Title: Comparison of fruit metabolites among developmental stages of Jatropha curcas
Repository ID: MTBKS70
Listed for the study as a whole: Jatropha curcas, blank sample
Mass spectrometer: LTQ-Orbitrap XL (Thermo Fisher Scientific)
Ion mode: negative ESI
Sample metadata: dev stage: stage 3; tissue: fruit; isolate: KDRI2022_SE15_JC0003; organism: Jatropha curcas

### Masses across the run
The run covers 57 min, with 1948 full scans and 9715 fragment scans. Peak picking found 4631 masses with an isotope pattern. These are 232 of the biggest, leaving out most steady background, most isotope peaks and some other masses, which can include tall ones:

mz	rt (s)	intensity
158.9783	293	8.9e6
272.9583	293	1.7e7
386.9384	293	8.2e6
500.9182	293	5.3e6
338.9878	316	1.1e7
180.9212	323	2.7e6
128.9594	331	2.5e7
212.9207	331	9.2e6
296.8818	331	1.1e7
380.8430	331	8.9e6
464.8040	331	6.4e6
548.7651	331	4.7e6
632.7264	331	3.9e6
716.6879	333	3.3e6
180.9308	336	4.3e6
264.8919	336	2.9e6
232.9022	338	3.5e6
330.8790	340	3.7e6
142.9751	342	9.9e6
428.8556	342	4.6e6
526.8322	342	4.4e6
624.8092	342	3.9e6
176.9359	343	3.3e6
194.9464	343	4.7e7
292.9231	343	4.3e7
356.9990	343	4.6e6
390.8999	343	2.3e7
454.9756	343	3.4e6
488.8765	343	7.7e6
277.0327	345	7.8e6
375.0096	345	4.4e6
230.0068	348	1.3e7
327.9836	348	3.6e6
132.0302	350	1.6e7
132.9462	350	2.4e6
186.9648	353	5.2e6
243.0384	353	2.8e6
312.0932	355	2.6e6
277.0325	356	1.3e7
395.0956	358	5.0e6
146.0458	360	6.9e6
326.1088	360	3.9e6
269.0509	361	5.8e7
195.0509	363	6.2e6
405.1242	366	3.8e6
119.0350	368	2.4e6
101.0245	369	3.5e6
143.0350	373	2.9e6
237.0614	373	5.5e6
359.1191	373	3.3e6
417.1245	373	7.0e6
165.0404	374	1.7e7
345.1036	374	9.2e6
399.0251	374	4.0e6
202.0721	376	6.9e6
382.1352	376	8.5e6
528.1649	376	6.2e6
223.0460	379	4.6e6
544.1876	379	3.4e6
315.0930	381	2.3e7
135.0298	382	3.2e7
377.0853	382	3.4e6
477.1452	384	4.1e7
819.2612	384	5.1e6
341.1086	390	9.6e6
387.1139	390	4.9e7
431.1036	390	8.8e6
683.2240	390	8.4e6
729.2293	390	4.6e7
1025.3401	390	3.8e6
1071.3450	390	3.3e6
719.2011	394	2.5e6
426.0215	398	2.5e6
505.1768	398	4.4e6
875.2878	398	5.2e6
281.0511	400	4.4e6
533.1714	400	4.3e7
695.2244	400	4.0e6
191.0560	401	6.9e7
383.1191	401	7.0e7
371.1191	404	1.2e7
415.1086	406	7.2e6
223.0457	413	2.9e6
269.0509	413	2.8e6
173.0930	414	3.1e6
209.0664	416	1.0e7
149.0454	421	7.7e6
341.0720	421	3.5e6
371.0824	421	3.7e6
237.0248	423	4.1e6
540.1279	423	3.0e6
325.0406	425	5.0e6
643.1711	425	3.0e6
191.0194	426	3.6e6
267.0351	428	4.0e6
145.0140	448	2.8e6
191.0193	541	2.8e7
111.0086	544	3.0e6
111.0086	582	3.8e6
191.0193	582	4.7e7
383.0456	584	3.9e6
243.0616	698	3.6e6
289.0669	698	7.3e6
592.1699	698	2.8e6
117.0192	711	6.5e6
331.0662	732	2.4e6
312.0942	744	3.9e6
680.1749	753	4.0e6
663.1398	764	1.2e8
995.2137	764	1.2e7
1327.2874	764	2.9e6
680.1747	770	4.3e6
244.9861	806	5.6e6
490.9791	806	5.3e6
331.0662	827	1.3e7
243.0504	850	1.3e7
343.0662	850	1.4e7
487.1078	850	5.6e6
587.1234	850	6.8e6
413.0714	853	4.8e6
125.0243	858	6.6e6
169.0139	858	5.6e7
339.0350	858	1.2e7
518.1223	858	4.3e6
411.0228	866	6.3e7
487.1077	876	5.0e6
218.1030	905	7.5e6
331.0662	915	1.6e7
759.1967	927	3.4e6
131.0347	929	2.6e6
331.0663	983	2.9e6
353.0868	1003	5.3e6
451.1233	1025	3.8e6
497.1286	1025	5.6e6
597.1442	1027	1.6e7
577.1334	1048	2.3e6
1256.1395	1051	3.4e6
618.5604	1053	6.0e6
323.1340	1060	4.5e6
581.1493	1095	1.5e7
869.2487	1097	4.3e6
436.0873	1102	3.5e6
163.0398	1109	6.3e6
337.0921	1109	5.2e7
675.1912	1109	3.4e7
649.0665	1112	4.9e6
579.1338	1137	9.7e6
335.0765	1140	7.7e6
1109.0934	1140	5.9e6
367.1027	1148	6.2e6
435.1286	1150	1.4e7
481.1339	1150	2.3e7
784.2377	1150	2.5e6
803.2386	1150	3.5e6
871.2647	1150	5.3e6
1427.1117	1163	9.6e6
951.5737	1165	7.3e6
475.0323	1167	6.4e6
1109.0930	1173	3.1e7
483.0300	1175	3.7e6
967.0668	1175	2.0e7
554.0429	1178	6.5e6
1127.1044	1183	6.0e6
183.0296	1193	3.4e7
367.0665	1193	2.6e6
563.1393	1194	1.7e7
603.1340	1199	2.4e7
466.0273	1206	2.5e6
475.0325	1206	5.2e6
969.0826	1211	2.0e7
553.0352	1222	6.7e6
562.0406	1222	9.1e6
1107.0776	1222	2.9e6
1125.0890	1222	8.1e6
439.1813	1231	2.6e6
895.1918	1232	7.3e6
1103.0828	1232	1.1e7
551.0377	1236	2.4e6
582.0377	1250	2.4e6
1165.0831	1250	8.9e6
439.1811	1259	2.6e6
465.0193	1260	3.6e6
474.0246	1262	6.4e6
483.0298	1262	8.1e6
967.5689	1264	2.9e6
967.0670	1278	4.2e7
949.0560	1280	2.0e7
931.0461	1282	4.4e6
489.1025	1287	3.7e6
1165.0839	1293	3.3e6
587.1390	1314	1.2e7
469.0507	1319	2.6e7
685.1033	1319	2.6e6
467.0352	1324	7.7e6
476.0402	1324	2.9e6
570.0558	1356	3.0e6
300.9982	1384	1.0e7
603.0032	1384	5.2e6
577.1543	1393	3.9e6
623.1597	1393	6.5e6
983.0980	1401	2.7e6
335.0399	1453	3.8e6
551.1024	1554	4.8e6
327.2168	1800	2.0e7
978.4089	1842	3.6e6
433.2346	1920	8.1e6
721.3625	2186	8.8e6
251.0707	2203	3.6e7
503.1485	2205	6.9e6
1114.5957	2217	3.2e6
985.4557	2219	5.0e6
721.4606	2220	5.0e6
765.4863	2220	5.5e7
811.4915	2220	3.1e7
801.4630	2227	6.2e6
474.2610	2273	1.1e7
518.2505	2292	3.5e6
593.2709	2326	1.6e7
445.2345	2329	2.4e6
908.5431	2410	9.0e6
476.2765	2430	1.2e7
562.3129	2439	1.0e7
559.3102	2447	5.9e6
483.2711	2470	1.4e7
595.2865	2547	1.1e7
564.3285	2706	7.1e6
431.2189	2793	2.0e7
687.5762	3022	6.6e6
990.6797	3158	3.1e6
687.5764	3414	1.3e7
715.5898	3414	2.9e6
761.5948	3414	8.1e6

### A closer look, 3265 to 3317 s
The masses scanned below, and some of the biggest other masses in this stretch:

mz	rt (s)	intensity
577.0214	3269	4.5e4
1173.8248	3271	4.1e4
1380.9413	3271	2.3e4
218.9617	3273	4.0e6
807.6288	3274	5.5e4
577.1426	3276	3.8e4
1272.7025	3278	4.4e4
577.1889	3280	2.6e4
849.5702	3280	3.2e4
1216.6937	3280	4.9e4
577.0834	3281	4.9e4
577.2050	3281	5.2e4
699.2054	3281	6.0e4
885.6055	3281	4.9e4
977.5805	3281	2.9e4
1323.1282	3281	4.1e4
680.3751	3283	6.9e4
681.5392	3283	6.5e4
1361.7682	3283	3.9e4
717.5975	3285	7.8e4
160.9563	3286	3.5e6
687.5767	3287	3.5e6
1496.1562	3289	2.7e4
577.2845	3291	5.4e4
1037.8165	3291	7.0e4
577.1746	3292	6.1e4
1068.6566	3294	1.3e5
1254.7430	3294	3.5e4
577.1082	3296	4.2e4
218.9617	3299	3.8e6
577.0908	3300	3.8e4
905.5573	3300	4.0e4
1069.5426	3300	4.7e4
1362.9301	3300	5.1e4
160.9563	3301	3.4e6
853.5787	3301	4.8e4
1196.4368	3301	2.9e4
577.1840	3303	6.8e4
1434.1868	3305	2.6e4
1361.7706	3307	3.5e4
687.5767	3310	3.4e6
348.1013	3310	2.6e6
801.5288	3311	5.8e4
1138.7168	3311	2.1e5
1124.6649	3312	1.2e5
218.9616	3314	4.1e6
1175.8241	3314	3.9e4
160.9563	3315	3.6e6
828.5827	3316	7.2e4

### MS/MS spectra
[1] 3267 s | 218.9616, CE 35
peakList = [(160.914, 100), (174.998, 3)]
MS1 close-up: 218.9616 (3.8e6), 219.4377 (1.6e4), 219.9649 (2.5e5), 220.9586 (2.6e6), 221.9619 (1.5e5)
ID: Best ion formula, uncertain: C8H5Cl2O3-. A better scan would help confirm this. Some main peaks are unassigned, so the spectrum may be mixed.

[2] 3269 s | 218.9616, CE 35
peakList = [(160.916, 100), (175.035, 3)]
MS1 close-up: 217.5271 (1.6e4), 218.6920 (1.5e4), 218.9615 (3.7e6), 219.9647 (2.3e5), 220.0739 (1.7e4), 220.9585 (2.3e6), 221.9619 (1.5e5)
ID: Ion formula C8H5Cl2O3-; adduct and structure open. A better scan would help confirm this. Some main peaks are unassigned, so the spectrum may be mixed.

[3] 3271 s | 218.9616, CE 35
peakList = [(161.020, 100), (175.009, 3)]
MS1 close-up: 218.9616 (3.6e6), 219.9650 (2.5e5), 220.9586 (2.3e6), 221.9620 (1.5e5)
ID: Ion formula C8H5Cl2O3-; adduct and structure open. A better scan would help confirm this. Some main peaks are unassigned, so the spectrum may be mixed.

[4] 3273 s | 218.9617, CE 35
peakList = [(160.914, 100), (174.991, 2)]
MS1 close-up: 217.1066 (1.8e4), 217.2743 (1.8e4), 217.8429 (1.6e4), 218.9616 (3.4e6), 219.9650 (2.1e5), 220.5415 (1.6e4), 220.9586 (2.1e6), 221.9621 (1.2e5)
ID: Best ion formula, uncertain: C8H5Cl2O3-. Some main peaks are unassigned, so the spectrum may be mixed.

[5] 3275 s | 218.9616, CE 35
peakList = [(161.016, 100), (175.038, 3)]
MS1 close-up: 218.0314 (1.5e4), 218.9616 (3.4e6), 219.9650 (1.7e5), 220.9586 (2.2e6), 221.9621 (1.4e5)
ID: Ion formula C8H5Cl2O3-; adduct and structure open. A better scan would help confirm this. Some main peaks are unassigned, so the spectrum may be mixed.

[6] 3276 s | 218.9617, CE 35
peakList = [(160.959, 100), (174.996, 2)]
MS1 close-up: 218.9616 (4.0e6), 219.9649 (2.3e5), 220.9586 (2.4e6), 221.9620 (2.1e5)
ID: Ion formula C8H5Cl2O3-; adduct and structure open. A better scan would help confirm this. Some main peaks are unassigned, so the spectrum may be mixed.

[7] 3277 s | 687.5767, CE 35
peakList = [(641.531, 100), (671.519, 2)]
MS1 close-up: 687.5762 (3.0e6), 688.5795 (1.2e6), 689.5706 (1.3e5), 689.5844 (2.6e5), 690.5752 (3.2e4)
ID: Likely inorganic or metal-containing ion. A better scan would help confirm this. Estimated probability 0.78.

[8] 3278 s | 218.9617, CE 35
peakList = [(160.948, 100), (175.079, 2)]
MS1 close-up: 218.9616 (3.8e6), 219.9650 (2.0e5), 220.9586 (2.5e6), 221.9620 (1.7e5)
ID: Best ion formula, uncertain: C8H5Cl2O3-. Some main peaks are unassigned, so the spectrum may be mixed.

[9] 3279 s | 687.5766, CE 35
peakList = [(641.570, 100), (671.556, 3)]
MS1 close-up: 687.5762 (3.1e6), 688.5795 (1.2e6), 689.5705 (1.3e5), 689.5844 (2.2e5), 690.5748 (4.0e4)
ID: Likely inorganic or metal-containing ion. A better scan would help confirm this. Estimated probability 0.78.

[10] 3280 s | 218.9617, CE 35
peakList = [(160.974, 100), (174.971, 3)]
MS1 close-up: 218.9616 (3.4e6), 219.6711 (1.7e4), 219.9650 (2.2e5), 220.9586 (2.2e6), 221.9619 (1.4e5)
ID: Ion formula C8H5Cl2O3-; adduct and structure open. A better scan would help confirm this. Some main peaks are unassigned, so the spectrum may be mixed.

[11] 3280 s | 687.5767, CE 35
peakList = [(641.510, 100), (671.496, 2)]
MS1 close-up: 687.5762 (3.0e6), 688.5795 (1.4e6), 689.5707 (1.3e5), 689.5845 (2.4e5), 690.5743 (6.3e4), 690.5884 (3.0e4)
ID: Likely inorganic or metal-containing ion. A better scan would help confirm this. Estimated probability 0.78.

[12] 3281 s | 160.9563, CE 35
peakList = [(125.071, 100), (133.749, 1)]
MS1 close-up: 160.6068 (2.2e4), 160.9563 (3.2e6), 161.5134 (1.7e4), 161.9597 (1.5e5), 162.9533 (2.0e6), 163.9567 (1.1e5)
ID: Best ion formula, uncertain: C6H3Cl2O-. Possibly formed in the source. Some main peaks are unassigned, so the spectrum may be mixed.

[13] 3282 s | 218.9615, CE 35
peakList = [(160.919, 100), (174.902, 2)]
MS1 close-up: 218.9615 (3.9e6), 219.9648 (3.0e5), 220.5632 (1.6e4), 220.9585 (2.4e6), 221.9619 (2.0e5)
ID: Ion formula C8H5Cl2O3-; adduct and structure open. A better scan would help confirm this. Some main peaks are unassigned, so the spectrum may be mixed.

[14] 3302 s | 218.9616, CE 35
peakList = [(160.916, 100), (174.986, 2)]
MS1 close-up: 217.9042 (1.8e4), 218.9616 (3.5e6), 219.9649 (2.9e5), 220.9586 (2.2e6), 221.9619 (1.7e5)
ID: Best ion formula, uncertain: C8H5Cl2O3-. A better scan would help confirm this. Some main peaks are unassigned, so the spectrum may be mixed.

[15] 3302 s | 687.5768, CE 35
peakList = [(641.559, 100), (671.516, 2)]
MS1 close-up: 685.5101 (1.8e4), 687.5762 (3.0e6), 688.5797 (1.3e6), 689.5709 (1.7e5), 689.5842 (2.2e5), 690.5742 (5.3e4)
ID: Likely inorganic or metal-containing ion. A better scan would help confirm this. Estimated probability 0.78.

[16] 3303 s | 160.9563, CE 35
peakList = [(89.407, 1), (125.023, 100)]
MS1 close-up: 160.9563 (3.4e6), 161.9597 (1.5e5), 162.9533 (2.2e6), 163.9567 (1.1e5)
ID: Best ion formula, uncertain: C6H3Cl2O-. Possibly formed in the source. Some main peaks are unassigned, so the spectrum may be mixed.

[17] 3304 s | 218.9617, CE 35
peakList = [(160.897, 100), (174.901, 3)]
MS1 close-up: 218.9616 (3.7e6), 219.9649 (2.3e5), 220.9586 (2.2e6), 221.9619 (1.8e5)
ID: Ion formula C8H5Cl2O3-; adduct and structure open. A better scan would help confirm this. Some main peaks are unassigned, so the spectrum may be mixed.

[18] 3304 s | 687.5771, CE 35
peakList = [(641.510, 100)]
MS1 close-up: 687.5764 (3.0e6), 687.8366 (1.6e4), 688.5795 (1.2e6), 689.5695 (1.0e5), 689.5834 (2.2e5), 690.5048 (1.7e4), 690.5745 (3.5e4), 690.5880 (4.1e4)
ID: Likely inorganic or metal-containing ion. A better scan would help confirm this. Estimated probability 0.78.

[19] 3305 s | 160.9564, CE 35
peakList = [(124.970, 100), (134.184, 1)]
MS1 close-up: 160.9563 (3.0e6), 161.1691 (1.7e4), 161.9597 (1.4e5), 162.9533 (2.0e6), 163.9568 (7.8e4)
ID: Ion formula C6H3Cl2O-; adduct and structure open. Possibly formed in the source. Some main peaks are unassigned, so the spectrum may be mixed.

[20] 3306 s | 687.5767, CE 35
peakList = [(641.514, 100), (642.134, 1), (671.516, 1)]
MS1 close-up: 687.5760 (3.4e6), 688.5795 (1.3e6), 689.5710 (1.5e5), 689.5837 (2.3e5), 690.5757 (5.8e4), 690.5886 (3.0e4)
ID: Likely inorganic or metal-containing ion. A better scan would help confirm this. Estimated probability 0.78.

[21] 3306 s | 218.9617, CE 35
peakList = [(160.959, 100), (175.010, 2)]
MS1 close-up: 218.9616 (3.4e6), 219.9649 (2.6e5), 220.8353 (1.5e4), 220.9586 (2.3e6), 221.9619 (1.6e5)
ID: Ion formula C8H5Cl2O3-; adduct and structure open. Some main peaks are unassigned, so the spectrum may be mixed.

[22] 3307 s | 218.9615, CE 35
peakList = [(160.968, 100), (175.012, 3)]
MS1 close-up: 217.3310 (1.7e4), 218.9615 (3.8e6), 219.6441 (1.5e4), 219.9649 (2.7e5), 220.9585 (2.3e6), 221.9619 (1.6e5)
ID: Best ion formula, uncertain: C8H5Cl2O3-. Some main peaks are unassigned, so the spectrum may be mixed.

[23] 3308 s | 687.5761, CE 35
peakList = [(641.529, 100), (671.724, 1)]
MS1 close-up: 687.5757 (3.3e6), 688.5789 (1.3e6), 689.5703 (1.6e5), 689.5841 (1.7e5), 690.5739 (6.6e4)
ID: Likely inorganic or metal-containing ion. A better scan would help confirm this. Estimated probability 0.78.

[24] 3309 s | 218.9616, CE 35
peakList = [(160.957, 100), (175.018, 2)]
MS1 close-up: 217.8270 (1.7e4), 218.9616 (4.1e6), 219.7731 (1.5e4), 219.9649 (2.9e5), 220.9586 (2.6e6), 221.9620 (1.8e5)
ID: Tentatively 2,4-Dichlorophenoxyacetic acid, O=C(O)COc1ccc(Cl)cc1Cl or a related isomer (C8H6Cl2O3, [M-H]-). Estimated probability 0.66. Likely class: Benzene and substituted derivatives.
Annotated peaks:
- m/z 160.957 C6H3Cl2O- (C2H2O2 lost)
Ranked candidates for C8H6Cl2O3 [M-H]-:
- 2,4-Dichlorophenoxyacetic acid, O=C(O)COc1ccc(Cl)cc1Cl, p=0.31
- other, p=0.69

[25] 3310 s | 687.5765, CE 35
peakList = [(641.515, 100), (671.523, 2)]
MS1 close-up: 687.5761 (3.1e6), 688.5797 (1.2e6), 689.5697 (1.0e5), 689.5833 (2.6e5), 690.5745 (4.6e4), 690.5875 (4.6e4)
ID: Likely inorganic or metal-containing ion. A better scan would help confirm this. Estimated probability 0.78.

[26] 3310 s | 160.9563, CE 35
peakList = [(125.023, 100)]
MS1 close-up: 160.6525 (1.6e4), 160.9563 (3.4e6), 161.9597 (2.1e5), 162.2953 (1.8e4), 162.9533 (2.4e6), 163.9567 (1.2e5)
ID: Ion formula C6H3Cl2O-; adduct and structure open. Possibly formed in the source. Some main peaks are unassigned, so the spectrum may be mixed.

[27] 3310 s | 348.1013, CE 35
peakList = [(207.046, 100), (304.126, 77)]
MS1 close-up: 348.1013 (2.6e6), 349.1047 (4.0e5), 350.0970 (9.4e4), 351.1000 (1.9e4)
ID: Tentatively Ampicillin, CC1(C)SC2C(NC(=O)C(N)c3ccccc3)C(=O)N2C1C(=O)O or a related isomer (C16H19N3O4S, [M-H]-). A better scan would help confirm this. Estimated probability 0.68.

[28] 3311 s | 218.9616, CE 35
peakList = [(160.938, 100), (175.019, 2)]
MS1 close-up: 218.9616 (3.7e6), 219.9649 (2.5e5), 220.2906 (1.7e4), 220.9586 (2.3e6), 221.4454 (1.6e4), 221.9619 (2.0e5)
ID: Best ion formula, uncertain: C8H5Cl2O3-. Some main peaks are unassigned, so the spectrum may be mixed.

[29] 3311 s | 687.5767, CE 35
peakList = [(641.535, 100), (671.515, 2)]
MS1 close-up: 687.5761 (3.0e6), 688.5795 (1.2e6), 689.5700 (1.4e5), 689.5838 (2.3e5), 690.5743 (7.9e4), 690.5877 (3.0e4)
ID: Likely inorganic or metal-containing ion. A better scan would help confirm this. Estimated probability 0.78.

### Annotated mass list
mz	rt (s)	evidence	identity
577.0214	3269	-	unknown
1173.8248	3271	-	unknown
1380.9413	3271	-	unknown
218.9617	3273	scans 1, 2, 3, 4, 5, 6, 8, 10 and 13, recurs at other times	tentatively C8H5Cl2O3- (the spectrum may be mixed) (perhaps background, or a peak's tail)
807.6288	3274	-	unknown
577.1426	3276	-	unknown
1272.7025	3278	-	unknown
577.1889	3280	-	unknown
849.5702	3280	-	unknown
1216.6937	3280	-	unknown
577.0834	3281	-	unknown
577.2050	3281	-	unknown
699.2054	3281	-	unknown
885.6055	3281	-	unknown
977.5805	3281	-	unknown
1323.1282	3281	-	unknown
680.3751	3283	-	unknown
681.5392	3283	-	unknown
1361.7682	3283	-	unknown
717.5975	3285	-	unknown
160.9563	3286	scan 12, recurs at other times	tentatively C6H3Cl2O- (the spectrum may be mixed) (perhaps background, or a peak's tail)
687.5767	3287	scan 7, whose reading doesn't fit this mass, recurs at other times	unknown (perhaps background, or a peak's tail)
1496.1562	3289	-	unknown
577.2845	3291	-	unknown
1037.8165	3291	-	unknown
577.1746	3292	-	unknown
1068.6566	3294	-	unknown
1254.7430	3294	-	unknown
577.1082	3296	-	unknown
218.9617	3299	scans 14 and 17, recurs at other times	tentatively C8H5Cl2O3- (the spectrum may be mixed) (perhaps background, or a peak's tail)
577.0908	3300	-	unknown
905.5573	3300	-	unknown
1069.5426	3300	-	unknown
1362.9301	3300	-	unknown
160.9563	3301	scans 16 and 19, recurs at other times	tentatively C6H3Cl2O- (the spectrum may be mixed) (perhaps background, or a peak's tail)
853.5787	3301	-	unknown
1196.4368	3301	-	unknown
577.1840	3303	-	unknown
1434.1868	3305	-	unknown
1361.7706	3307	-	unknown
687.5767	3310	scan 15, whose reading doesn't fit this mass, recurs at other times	unknown (perhaps background, or a peak's tail)
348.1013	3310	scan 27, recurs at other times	tentatively Ampicillin or an isomer, C16H19N3O4S [M-H]- (perhaps background, or a peak's tail)
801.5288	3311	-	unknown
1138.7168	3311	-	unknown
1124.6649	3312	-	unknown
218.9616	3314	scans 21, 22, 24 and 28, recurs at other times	tentatively 2,4-Dichlorophenoxyacetic acid or an isomer, C8H6Cl2O3 [M-H]- (perhaps background, or a peak's tail)
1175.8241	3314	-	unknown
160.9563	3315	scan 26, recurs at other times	probably C6H3Cl2O- (the spectrum may be mixed) (perhaps background, or a peak's tail)
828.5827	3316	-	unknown